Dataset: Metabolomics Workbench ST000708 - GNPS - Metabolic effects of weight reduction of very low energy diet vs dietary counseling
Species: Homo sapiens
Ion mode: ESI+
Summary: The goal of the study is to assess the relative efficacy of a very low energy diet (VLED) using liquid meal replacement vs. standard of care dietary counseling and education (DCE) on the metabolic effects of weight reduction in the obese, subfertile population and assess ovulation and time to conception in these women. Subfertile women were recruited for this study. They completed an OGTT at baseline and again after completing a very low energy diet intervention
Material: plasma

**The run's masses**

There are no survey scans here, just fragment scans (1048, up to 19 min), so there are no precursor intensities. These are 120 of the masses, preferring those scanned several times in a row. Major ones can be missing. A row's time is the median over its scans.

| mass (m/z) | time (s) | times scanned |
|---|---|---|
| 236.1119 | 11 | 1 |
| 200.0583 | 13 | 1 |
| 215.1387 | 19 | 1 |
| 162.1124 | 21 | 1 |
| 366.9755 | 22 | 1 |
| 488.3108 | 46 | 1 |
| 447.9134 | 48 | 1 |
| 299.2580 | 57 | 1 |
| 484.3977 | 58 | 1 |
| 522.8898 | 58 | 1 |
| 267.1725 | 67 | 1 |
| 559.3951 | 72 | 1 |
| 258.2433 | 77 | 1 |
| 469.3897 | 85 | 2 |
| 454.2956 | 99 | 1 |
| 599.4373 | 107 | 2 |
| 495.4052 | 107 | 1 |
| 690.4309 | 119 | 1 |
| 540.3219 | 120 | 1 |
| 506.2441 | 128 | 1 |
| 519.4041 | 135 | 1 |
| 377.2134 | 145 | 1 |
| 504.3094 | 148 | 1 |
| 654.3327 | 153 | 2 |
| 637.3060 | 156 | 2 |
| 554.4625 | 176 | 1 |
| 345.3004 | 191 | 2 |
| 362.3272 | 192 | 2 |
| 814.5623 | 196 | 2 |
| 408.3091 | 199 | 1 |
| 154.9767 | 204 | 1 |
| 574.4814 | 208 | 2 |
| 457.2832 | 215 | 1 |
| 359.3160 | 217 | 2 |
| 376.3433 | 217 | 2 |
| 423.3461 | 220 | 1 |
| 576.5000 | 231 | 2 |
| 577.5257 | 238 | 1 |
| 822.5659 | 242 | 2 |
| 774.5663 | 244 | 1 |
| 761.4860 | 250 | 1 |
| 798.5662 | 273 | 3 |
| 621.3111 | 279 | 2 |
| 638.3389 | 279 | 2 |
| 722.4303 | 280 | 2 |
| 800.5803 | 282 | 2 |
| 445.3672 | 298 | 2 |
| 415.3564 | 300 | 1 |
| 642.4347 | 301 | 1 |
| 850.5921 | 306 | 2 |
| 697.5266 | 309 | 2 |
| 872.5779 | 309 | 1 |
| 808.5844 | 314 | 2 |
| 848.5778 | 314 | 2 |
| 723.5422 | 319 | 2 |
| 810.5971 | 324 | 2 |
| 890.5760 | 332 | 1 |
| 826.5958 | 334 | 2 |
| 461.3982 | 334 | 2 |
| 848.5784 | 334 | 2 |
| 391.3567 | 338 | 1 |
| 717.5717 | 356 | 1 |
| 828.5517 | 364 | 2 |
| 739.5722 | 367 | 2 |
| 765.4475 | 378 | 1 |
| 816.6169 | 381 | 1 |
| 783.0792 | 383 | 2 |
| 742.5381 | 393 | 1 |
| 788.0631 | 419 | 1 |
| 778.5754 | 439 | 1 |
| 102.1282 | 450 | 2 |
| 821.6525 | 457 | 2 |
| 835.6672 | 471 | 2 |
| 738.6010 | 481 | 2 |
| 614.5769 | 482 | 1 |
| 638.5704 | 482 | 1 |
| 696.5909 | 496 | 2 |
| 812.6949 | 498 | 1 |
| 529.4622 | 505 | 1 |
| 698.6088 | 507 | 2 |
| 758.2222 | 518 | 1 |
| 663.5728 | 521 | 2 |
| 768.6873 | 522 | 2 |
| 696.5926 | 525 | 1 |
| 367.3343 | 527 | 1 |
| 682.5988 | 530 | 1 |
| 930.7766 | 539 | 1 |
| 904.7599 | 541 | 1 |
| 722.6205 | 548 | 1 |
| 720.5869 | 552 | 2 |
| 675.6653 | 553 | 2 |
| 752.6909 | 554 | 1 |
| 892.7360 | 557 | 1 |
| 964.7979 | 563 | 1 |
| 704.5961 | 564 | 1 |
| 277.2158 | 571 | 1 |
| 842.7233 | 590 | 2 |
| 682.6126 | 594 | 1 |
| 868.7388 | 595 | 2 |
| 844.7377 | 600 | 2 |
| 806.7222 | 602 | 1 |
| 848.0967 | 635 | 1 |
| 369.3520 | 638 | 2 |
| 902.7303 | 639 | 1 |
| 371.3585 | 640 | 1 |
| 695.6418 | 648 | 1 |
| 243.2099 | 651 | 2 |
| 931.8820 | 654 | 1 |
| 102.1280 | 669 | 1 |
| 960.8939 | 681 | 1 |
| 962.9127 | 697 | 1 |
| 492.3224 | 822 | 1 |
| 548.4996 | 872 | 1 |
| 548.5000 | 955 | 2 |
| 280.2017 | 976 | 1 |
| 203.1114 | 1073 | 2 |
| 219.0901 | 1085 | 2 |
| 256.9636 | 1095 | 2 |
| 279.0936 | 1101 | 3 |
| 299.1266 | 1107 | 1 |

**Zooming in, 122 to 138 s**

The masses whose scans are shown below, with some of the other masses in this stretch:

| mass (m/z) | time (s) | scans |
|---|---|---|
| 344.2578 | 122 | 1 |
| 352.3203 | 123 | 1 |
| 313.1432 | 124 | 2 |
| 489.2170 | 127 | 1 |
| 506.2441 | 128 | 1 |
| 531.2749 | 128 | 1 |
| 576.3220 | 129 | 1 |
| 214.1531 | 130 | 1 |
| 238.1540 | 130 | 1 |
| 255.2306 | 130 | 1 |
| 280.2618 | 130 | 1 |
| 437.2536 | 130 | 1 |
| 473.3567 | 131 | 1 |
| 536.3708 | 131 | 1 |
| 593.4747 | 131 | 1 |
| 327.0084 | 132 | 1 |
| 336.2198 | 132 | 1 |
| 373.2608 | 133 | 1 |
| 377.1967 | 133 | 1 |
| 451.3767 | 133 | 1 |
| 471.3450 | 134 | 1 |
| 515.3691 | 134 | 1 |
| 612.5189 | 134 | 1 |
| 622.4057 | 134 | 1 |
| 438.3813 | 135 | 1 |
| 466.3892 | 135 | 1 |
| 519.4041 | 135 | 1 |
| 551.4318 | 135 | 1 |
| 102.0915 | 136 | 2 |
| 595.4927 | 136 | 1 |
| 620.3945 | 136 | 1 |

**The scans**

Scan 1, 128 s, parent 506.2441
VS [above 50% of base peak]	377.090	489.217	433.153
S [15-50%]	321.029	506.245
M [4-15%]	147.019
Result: C23H42NO7P2+; most likely C23H38O7P2 as [M+NH4]+. No structure assigned.
Ranked candidates for C23H38O7P2 [M+NH4]+:
- CC(C)(C)c1cc(C(C)(C)C)c(OP2OCC3(CO2)COP(=O)(O)OC3)c(C(C)(C)C)c1 (in silico) (0.18)
- other (0.82)
Assigned peaks:
- 506.245 precursor
- 489.217 C23H39O7P2+ (loss of NH3)
- 433.153 C19H31O7P2+ (loss of C4H11N)
- 377.090 C15H23O7P2+
- 321.029 C11H15O7P2+

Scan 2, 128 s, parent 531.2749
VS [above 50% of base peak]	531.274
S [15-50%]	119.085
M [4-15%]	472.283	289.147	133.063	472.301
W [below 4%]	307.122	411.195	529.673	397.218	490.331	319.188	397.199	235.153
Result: Ion formula probably C33H39O6+. This ion alone may not settle the call.
Assigned peaks:
- 531.274 precursor
- 411.195 C28H27O3+
- 397.218 C28H29O2+
- 397.199 C24H29O5+
- 235.153 C11H23O5+
- 119.085 C9H11+

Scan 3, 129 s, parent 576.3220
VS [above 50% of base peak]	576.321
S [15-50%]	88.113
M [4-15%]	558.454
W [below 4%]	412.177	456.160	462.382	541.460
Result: Formula candidates: C28H52NO7P2+ 0.11. Small ions: 88.113 C5H14N+.

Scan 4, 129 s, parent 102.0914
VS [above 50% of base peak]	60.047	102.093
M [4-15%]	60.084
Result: Ion formula probably C5H12NO+. Some main peaks are unassigned, so the spectrum may be mixed.

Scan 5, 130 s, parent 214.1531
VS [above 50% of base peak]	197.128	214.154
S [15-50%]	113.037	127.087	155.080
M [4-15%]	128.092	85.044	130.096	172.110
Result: Neutral losses: C3H9N to 155.080.

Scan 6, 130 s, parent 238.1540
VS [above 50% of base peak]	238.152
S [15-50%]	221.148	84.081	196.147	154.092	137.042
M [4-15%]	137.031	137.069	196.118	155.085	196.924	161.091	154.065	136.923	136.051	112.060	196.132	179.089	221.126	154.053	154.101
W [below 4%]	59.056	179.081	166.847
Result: Neutral losses: NH3 to 221.126. Small ions: 84.081 C5H10N+. Often a marker: 84.081 (lysine or pipecolate immonium); isomers are possible.

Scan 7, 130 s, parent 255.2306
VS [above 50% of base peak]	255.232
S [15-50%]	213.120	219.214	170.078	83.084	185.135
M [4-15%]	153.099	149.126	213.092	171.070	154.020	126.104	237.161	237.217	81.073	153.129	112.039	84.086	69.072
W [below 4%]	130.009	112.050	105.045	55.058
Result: Ion formula probably C16H31O2+. This scan alone may not settle the call.

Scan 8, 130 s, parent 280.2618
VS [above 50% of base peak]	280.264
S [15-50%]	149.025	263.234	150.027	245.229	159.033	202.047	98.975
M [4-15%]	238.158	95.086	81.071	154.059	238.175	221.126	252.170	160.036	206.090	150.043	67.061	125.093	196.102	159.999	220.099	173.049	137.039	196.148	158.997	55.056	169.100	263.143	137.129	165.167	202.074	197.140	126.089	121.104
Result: The ion is C18H34NO+. This scan alone may not settle the call.

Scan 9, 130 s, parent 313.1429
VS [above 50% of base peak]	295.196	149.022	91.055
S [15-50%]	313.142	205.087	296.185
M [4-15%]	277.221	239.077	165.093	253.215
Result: The ion is C19H21O4+. This scan alone may not settle the call.

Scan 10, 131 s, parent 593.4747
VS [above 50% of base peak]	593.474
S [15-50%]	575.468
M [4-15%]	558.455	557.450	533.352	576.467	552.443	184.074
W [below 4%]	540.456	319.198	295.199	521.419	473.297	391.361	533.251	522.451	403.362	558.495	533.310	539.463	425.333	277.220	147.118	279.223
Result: The ion is C36H65O6+. This scan alone may not settle the call.

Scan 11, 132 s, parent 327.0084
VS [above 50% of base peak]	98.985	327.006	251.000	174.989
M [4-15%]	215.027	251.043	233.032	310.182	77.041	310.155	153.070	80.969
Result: Ion formula probably C9H19Cl3O4P+. This scan alone may not settle the call.

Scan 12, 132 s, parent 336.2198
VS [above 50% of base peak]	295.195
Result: Formula candidates: C19H31ClN3+ 0.31.

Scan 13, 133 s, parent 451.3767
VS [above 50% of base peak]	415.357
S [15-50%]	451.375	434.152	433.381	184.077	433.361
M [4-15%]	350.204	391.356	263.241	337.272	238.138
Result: Formula candidates: C28H51O4+ 0.23. Neutral losses: 2 H2O to 415.357, C2H4O2 to 391.356.

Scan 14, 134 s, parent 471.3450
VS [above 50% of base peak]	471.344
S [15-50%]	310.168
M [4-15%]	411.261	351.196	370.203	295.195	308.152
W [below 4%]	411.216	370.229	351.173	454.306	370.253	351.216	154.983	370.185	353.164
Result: The ion is C28H48NaO4+. This ion alone may not settle the call.

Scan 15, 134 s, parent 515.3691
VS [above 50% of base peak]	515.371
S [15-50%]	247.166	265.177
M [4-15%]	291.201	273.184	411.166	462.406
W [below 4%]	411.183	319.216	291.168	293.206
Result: Ion formula probably C30H52NaO5+. This scan alone may not settle the call.
Assigned peaks:
- 515.371 precursor
- 265.177 C14H26NaO3+
- 247.166 C14H24NaO2+

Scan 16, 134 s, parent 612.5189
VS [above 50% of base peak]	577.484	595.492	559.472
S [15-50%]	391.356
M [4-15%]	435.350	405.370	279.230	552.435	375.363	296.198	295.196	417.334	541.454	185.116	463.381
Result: C36H70NO6+; most likely C36H66O6 as [M+NH4]+. No structure assigned.
Assigned peaks:
- 595.492 C36H67O6+ (loss of NH3)
- 577.484 C36H65O5+ (loss of H2O + NH3)
- 559.472 C36H63O4+ (loss of 2 H2O + NH3)
- 405.370 C27H49O2+
- 391.356 C26H47O2+
- 375.363 C26H47O+
- 279.230 C18H31O2+

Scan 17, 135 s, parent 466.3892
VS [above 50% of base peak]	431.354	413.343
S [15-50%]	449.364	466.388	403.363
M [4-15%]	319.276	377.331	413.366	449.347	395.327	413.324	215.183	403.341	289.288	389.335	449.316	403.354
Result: Tentatively the lipid FA 28:4;O2 (C28H48O4, [M+NH4]+). This scan alone may not settle the call.
Assigned peaks:
- 466.388 precursor
- 449.364 C28H49O4+ (loss of NH3)
- 431.354 C28H47O3+ (loss of H2O + NH3)
- 413.343 C28H45O2+ (loss of 2 H2O + NH3)
- 289.288 C21H37+

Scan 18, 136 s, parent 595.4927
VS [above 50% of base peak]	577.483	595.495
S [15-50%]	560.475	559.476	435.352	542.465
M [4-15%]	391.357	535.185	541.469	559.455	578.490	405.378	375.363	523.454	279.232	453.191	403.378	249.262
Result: Appears at about the same time as scan 16, and together they fit one molecule, C36H66O6, as [M+NH4]+ there and [M+H]+ here. The ion is then C36H67O6+.
Assigned peaks:
- 595.495 precursor
- 577.483 C36H65O5+ (loss of H2O)
- 523.454 C36H59O2+
- 403.378 C24H51O4+
- 391.357 C26H47O2+
- 375.363 C26H47O+
- 279.232 C18H31O2+

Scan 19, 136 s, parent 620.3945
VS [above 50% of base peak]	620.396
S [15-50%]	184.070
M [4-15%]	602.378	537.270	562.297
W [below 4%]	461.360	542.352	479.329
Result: Ion formula probably C31H59NO9P+.

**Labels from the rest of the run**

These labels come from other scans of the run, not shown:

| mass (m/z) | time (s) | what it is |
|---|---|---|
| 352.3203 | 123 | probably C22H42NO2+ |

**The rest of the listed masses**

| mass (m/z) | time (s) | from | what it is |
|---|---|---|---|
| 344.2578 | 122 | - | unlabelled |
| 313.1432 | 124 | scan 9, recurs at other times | probably C19H21O4+ (perhaps background, or a peak's tail) |
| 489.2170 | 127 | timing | probably [M+H]+ of the molecule that gives 506.2441 (C23H38O7P2) |
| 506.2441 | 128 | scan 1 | probably C23H38O7P2 [M+NH4]+ |
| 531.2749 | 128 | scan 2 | tentatively C33H39O6+ |
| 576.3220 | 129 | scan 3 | unlabelled |
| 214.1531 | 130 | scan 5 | unlabelled |
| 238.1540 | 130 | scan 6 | unlabelled |
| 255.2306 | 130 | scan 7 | tentatively C16H31O2+ |
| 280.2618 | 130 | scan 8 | probably C18H34NO+ |
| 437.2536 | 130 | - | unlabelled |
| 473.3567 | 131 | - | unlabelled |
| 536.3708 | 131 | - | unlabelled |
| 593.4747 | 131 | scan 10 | probably C36H65O6+ |
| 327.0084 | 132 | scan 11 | tentatively C9H19Cl3O4P+ |
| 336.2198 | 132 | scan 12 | unlabelled |
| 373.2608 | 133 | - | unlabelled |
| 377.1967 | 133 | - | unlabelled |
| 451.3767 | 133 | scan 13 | unlabelled |
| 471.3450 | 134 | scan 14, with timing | probably [M+Na]+ of the molecule that gives 466.3892 (tentatively FA 28:4;O2) |
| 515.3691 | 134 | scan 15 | tentatively C30H52NaO5+ |
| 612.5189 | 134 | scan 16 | probably C36H66O6 [M+NH4]+ |
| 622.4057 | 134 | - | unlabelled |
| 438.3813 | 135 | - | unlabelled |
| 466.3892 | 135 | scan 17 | tentatively FA 28:4;O2, C28H48O4 [M+NH4]+ |
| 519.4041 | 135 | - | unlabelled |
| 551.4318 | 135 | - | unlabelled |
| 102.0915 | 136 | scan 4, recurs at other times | tentatively C5H12NO+ (the spectrum may be mixed) (perhaps background, or a peak's tail) |
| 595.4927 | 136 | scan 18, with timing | probably [M+H]+ of the molecule that gives 612.5189 (C36H66O6) |
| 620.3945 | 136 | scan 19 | tentatively C31H59NO9P+ |

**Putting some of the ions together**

- At 128 s, 2 masses probably come from one molecule, C23H38O7P2: 506.2441 [M+NH4]+ and 489.2170 [M+H]+.
- At 134 s, 2 masses probably come from one molecule, C36H66O6: 612.5189 [M+NH4]+ and 595.4927 [M+H]+.
- At 135 s, 2 masses probably come from one molecule, tentatively FA 28:4;O2 (C28H48O4): 466.3892 [M+NH4]+ and 471.3450 [M+Na]+.